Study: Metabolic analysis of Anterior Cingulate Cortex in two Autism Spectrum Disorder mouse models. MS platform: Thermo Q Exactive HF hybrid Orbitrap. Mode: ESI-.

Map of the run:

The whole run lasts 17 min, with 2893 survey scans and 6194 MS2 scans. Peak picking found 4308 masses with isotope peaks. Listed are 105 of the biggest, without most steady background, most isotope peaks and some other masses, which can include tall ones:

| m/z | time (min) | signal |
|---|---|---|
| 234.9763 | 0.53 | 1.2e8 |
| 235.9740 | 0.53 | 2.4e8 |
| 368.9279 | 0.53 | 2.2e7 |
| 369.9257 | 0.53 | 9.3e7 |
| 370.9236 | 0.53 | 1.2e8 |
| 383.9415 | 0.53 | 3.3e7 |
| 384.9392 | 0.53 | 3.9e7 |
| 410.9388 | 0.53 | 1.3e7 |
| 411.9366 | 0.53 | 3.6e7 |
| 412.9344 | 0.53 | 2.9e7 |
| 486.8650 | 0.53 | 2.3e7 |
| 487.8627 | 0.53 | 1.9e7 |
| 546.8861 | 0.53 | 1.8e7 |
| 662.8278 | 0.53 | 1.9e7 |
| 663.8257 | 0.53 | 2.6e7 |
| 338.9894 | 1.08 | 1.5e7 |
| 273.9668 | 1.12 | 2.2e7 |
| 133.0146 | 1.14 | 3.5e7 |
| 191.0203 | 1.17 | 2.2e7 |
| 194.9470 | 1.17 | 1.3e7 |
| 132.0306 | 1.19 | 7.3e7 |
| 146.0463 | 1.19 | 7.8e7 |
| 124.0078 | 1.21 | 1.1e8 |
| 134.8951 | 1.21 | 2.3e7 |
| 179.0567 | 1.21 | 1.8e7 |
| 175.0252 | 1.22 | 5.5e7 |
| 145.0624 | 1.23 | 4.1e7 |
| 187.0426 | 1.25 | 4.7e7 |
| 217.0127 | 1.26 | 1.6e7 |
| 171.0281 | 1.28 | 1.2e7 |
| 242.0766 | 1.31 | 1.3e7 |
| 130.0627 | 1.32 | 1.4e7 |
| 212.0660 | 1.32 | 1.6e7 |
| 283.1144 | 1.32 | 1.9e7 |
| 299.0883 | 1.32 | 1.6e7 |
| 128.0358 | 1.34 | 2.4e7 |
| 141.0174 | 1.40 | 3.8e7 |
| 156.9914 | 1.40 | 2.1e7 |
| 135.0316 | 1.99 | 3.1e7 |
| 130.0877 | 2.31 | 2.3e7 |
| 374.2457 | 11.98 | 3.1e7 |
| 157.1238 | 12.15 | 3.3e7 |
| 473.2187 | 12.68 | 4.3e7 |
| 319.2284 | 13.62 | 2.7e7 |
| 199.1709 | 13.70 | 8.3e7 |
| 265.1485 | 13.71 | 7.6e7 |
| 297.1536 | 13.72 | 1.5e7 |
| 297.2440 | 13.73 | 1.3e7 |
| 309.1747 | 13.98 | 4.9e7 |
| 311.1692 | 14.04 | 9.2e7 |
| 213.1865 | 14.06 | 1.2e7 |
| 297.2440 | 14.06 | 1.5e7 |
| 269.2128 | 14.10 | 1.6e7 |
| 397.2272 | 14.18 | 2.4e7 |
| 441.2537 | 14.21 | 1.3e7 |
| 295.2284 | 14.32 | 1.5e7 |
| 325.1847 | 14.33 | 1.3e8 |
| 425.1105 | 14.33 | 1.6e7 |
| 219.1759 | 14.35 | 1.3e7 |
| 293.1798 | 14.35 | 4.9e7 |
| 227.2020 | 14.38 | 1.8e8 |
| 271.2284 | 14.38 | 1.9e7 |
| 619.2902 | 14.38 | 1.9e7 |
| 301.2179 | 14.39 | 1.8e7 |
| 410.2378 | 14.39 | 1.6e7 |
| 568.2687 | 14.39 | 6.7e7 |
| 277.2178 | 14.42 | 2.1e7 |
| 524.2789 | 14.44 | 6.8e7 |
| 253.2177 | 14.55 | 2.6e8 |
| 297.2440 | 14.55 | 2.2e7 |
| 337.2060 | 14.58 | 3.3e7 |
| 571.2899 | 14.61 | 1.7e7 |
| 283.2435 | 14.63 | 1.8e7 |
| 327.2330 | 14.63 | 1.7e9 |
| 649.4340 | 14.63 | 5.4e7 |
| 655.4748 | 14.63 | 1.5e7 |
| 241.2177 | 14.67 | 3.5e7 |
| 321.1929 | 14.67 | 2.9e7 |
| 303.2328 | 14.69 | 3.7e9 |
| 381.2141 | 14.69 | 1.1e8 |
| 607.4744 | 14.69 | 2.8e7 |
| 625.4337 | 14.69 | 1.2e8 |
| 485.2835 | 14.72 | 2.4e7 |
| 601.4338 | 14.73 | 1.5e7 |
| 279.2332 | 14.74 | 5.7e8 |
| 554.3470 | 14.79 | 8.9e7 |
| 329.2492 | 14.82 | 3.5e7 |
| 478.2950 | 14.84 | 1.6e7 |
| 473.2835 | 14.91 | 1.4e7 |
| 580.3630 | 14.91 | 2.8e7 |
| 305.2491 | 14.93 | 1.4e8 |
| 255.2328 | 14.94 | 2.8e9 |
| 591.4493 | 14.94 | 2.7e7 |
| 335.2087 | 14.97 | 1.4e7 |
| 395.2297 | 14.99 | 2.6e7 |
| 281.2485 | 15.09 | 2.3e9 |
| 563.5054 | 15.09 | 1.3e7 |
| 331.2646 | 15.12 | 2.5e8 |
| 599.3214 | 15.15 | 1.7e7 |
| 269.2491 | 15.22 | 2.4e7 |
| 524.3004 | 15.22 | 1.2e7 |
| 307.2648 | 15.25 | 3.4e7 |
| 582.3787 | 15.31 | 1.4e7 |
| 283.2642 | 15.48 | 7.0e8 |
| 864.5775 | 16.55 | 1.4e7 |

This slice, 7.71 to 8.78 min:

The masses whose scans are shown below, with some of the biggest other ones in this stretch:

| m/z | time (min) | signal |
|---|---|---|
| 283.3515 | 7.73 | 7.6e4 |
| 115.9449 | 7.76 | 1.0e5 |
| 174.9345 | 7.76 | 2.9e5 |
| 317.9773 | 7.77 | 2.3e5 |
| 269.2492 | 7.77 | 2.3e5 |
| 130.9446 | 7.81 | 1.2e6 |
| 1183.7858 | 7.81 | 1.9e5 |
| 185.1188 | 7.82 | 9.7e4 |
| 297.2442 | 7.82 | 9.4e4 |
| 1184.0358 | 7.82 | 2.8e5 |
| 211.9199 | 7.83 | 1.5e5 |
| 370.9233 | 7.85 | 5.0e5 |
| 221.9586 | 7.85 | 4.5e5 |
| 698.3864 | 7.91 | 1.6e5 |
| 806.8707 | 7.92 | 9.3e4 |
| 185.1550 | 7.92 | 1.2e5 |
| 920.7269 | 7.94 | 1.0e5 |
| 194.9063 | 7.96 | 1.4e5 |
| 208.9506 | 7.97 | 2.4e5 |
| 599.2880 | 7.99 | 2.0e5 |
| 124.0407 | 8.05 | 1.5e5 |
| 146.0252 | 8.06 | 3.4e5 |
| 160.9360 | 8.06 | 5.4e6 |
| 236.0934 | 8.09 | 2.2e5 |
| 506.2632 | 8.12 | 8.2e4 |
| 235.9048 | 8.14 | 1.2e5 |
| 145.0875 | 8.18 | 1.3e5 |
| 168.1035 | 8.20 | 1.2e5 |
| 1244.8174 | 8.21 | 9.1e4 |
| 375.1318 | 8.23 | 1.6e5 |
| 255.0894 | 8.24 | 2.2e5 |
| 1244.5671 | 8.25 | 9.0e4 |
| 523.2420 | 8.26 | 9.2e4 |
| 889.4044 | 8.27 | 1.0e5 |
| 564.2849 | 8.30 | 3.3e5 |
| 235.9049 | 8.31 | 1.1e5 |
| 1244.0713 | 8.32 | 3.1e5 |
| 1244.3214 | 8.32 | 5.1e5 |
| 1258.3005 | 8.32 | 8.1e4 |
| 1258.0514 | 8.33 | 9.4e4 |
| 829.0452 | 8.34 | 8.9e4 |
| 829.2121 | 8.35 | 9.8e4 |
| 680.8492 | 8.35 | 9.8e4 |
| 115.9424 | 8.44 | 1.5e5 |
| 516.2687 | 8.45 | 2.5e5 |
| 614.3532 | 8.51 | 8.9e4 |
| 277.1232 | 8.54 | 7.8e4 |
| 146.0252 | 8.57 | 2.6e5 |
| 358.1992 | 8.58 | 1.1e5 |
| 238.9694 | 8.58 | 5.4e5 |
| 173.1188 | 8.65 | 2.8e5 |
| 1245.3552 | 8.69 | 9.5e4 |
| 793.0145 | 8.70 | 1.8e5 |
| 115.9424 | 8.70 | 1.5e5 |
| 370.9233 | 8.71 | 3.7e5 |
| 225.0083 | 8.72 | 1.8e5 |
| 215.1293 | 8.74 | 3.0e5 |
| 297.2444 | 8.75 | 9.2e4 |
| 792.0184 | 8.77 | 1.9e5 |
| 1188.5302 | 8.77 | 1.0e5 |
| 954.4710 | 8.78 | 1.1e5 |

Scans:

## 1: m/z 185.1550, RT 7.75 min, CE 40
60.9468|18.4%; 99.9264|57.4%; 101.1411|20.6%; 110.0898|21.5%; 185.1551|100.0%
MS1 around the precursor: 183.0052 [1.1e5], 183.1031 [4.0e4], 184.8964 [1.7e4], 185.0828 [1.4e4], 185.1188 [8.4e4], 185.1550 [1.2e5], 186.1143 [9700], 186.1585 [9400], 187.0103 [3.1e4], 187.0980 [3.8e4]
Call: The ion is C11H21O2-.

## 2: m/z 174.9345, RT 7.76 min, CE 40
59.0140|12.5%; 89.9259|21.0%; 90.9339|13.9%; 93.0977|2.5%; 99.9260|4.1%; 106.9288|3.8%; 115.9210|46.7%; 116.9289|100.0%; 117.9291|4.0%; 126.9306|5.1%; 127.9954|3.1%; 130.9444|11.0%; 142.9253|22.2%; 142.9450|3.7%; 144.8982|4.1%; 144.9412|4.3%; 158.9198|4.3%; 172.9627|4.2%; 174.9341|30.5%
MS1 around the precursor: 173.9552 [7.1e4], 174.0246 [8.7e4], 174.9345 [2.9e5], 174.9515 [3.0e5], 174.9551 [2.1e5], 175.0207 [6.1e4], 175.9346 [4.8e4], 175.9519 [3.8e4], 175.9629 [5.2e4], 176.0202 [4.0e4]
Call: Likely inorganic or metal-containing ion. The spectrum may be mixed.

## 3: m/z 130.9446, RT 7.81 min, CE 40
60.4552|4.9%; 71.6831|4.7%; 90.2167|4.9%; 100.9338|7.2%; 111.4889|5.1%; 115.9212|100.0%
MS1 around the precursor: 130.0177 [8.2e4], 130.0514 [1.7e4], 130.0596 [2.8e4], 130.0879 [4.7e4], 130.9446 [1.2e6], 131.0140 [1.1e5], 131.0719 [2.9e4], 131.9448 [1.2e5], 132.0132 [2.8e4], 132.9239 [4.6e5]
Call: Likely inorganic or metal-containing ion.

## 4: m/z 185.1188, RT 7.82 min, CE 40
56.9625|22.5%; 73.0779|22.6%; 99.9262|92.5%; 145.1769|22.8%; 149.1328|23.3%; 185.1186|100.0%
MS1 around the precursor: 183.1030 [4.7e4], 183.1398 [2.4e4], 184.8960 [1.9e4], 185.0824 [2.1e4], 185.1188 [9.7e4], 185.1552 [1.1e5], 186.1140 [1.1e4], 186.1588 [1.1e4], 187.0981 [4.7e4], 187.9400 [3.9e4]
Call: The ion is C10H17O3-. The spectrum may be mixed.

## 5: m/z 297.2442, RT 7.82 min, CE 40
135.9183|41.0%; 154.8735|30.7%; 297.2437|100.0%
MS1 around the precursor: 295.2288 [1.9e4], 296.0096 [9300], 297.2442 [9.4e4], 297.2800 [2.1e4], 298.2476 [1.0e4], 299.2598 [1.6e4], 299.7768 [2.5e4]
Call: Tentative composition C18H33O3-. A better scan would help confirm this.

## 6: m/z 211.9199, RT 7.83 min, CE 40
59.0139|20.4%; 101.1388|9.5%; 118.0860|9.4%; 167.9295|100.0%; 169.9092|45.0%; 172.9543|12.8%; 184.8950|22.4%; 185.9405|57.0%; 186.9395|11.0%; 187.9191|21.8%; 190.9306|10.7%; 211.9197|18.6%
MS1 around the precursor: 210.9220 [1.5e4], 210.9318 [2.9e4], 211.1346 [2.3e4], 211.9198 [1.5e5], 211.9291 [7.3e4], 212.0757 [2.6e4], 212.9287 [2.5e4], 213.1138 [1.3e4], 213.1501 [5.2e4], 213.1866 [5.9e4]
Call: Likely inorganic or metal-containing ion.

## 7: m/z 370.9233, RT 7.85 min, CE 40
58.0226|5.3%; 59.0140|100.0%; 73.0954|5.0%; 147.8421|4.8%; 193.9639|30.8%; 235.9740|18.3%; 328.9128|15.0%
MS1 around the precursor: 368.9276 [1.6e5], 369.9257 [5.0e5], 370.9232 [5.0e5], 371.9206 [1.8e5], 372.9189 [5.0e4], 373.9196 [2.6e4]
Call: Likely inorganic or metal-containing ion.

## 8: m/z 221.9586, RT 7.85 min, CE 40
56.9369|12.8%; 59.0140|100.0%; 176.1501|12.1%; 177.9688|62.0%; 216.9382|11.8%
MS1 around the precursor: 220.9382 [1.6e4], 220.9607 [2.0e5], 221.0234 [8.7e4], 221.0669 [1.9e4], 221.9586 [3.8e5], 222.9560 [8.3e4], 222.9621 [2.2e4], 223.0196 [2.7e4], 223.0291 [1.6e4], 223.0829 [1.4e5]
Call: Neutral losses: CO2 to 177.9688. No formula scored well. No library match.

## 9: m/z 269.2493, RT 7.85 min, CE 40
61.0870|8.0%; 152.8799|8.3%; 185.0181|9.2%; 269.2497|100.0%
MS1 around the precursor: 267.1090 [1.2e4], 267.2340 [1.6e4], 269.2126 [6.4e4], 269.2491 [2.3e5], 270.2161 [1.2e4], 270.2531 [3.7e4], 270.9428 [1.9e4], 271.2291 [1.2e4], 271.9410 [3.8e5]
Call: The ion is C17H33O2-.

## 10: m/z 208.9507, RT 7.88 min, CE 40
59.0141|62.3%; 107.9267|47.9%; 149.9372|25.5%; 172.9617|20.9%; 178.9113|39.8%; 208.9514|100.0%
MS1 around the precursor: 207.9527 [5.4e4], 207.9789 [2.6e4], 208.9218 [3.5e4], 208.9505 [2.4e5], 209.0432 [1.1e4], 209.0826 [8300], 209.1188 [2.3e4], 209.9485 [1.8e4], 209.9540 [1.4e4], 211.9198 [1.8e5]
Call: Likely inorganic or metal-containing ion.

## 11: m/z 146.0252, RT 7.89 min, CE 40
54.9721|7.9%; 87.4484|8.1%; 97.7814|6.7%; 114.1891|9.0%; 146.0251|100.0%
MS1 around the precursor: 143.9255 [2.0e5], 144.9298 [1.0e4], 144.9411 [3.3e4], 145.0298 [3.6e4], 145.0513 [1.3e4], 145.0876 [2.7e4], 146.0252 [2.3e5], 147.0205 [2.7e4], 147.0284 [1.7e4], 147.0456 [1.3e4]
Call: The ion is C8H4NO2-. A better scan would help confirm this.

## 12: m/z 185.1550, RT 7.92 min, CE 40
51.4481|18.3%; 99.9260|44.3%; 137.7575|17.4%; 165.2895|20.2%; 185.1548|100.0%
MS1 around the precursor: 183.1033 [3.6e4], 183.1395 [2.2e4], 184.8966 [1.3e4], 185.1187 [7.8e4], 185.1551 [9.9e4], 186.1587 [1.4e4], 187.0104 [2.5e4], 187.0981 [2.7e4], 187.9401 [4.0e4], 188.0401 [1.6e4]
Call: Tentative composition C11H21O2-. A better scan would help confirm this.

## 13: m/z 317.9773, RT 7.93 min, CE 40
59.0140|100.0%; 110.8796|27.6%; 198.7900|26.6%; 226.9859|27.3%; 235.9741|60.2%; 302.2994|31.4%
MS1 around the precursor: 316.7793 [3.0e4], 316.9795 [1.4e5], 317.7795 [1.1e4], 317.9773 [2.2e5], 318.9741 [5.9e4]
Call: Probably not a sample metabolite as such: salt cluster ion, C6H11NO8PNaK-.

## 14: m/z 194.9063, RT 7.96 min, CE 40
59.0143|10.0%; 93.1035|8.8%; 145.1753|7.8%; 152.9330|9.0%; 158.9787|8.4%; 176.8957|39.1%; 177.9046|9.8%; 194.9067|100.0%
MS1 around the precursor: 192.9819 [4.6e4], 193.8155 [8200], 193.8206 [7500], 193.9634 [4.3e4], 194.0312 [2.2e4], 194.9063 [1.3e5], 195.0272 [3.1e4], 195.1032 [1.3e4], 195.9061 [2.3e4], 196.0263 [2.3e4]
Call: Likely inorganic or metal-containing ion.

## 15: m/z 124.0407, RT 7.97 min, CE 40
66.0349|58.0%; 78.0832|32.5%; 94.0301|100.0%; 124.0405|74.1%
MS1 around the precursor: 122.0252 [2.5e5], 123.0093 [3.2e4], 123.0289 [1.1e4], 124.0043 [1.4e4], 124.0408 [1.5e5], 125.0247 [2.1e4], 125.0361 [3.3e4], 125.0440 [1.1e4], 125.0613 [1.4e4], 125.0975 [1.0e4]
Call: Ion C6H6NO2-, likely [M-H]- of C6H7NO2; structure open.
Ranked candidates for C6H7NO2 [M-H]-: 5-(hydroxymethyl)-1H-pyrrole-2-carbaldehyde, O=Cc1ccc(CO)[nH]1: 0.12; 2-hydroxy-1-(1H-pyrrol-2-yl)ethanone, O=C(CO)c1ccc[nH]1 (in silico): 0.06; 6-(hydroxymethyl)pyridin-3-ol, OCc1ccc(O)cn1: 0.04; not listed: 0.78
Assigned peaks: 66.0349 = C4H4N- loss of C2H2O2; 94.0301 = C5H4NO- loss of CH2O; 124.0405 = C6H6NO2- precursor

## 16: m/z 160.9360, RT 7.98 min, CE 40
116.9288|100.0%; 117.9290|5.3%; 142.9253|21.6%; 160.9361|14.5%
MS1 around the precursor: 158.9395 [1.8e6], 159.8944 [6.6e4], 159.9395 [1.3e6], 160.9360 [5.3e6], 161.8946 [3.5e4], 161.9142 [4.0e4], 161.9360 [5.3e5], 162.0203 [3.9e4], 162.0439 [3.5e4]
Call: Likely inorganic or metal-containing ion.

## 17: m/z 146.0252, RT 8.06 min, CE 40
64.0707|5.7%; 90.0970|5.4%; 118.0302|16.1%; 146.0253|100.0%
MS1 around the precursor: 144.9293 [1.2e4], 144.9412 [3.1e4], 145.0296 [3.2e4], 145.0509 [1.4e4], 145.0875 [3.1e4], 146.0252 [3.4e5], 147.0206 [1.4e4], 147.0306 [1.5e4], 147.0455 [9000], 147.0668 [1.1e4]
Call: Ion C8H4NO2-, likely [M-H]- of C8H5NO2; structure open.
Ranked candidates for C8H5NO2 [M-H]-: Isatin, O=C1C(O)=Nc2ccccc21: 0.48; 1H-indole-6,7-dione, O=C1C=Cc2cc[nH]c2C1=O: 0.08; 2-hydroxy-4-isocyanobenzaldehyde, [C-]#[N+]c1ccc(C=O)c(O)c1: 0.07; not listed: 0.37
Assigned peaks: 118.0302 = C7H4NO- loss of CO; 146.0253 = C8H4NO2- precursor

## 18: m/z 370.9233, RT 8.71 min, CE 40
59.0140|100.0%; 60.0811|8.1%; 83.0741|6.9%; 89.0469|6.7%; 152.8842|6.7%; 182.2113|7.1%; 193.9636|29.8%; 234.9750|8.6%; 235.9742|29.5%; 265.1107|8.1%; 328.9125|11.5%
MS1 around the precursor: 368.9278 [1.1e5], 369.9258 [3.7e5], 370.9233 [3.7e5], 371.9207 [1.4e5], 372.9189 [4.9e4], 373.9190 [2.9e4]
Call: Likely inorganic or metal-containing ion.

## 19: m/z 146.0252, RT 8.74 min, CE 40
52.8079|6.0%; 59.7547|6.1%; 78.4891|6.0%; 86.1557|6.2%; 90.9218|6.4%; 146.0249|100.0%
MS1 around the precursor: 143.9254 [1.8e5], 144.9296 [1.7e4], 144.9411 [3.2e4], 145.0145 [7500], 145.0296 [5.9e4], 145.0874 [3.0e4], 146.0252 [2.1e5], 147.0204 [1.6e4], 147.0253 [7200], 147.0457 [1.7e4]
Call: Tentative composition C8H4NO2-. A better scan would help confirm this.

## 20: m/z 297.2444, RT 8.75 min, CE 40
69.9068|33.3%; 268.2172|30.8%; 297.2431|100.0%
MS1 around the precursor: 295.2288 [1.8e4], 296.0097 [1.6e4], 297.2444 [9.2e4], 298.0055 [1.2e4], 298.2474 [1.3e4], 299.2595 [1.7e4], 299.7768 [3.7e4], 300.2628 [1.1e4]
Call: Tentative composition C18H33O3-. Another ion of the same compound would help confirm this.

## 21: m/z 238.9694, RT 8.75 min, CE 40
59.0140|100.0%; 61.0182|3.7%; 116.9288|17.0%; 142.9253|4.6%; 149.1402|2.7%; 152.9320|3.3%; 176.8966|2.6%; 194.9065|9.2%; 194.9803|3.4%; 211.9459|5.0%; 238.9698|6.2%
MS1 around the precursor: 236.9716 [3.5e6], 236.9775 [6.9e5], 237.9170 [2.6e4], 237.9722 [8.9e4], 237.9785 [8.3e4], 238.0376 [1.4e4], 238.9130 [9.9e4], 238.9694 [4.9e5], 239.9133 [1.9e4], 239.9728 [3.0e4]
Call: Tentative formulas, best first: C6H7O6S2-, score 0.60. If right, neutral C6H8O6S2, [M-H]-. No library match.

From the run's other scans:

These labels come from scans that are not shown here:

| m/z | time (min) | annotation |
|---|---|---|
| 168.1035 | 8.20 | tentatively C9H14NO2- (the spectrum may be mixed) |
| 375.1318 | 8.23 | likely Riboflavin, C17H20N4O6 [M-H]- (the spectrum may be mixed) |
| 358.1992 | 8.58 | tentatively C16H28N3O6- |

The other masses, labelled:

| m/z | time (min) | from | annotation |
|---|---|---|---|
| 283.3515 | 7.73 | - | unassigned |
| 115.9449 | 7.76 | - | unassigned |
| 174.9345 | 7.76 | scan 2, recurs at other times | probably an inorganic or metal-containing ion (perhaps background, or a peak's tail) |
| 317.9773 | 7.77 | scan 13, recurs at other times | probably a salt cluster ion (perhaps background, or a peak's tail) |
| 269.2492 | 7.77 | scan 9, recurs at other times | probably C17H33O2- (perhaps background, or a peak's tail) |
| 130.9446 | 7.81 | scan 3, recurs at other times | probably an inorganic or metal-containing ion (perhaps background, or a peak's tail) |
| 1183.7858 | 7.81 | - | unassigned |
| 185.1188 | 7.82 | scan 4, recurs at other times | probably C10H17O3- (the spectrum may be mixed) (perhaps background, or a peak's tail) |
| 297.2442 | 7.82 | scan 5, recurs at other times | tentatively C18H33O3- (perhaps background, or a peak's tail) |
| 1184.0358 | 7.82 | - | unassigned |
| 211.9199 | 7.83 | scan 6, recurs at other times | probably an inorganic or metal-containing ion (perhaps background, or a peak's tail) |
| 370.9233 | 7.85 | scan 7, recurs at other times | probably an inorganic or metal-containing ion (perhaps background, or a peak's tail) |
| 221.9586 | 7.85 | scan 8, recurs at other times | unassigned (perhaps background, or a peak's tail) |
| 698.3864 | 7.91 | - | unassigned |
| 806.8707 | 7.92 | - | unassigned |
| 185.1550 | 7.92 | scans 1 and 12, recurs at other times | probably C11H21O2- (perhaps background, or a peak's tail) |
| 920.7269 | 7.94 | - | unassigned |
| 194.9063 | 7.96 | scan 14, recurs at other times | probably an inorganic or metal-containing ion (perhaps background, or a peak's tail) |
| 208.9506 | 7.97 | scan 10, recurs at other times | probably an inorganic or metal-containing ion (perhaps background, or a peak's tail) |
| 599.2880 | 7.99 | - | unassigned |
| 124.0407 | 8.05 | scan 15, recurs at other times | probably C6H7NO2 [M-H]- (perhaps background, or a peak's tail) |
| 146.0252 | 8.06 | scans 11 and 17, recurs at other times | probably C8H5NO2 [M-H]- (perhaps background, or a peak's tail) |
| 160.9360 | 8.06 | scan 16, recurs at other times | probably an inorganic or metal-containing ion (perhaps background, or a peak's tail) |
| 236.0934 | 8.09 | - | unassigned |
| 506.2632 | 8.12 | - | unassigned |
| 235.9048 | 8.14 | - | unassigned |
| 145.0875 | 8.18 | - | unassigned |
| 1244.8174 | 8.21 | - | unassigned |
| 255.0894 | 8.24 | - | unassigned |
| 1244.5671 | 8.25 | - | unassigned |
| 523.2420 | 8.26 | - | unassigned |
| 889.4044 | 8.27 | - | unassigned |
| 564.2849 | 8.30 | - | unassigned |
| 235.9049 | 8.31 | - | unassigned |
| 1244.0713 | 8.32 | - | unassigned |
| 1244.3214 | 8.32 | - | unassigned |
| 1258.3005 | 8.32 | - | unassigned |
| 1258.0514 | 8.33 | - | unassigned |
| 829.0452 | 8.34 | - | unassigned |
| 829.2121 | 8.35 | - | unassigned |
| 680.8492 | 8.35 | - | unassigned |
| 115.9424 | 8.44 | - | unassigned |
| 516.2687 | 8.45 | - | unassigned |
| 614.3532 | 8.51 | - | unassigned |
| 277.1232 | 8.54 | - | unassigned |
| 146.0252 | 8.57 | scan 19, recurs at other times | tentatively C8H4NO2- (perhaps background, or a peak's tail) |
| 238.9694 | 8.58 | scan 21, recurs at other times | unassigned (perhaps background, or a peak's tail) |
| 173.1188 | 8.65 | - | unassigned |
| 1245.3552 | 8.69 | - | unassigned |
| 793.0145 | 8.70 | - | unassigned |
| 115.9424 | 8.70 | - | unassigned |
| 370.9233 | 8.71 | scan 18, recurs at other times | probably an inorganic or metal-containing ion (perhaps background, or a peak's tail) |
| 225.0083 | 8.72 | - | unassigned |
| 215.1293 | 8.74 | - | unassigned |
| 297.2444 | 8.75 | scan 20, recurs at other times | tentatively C18H33O3- (perhaps background, or a peak's tail) |
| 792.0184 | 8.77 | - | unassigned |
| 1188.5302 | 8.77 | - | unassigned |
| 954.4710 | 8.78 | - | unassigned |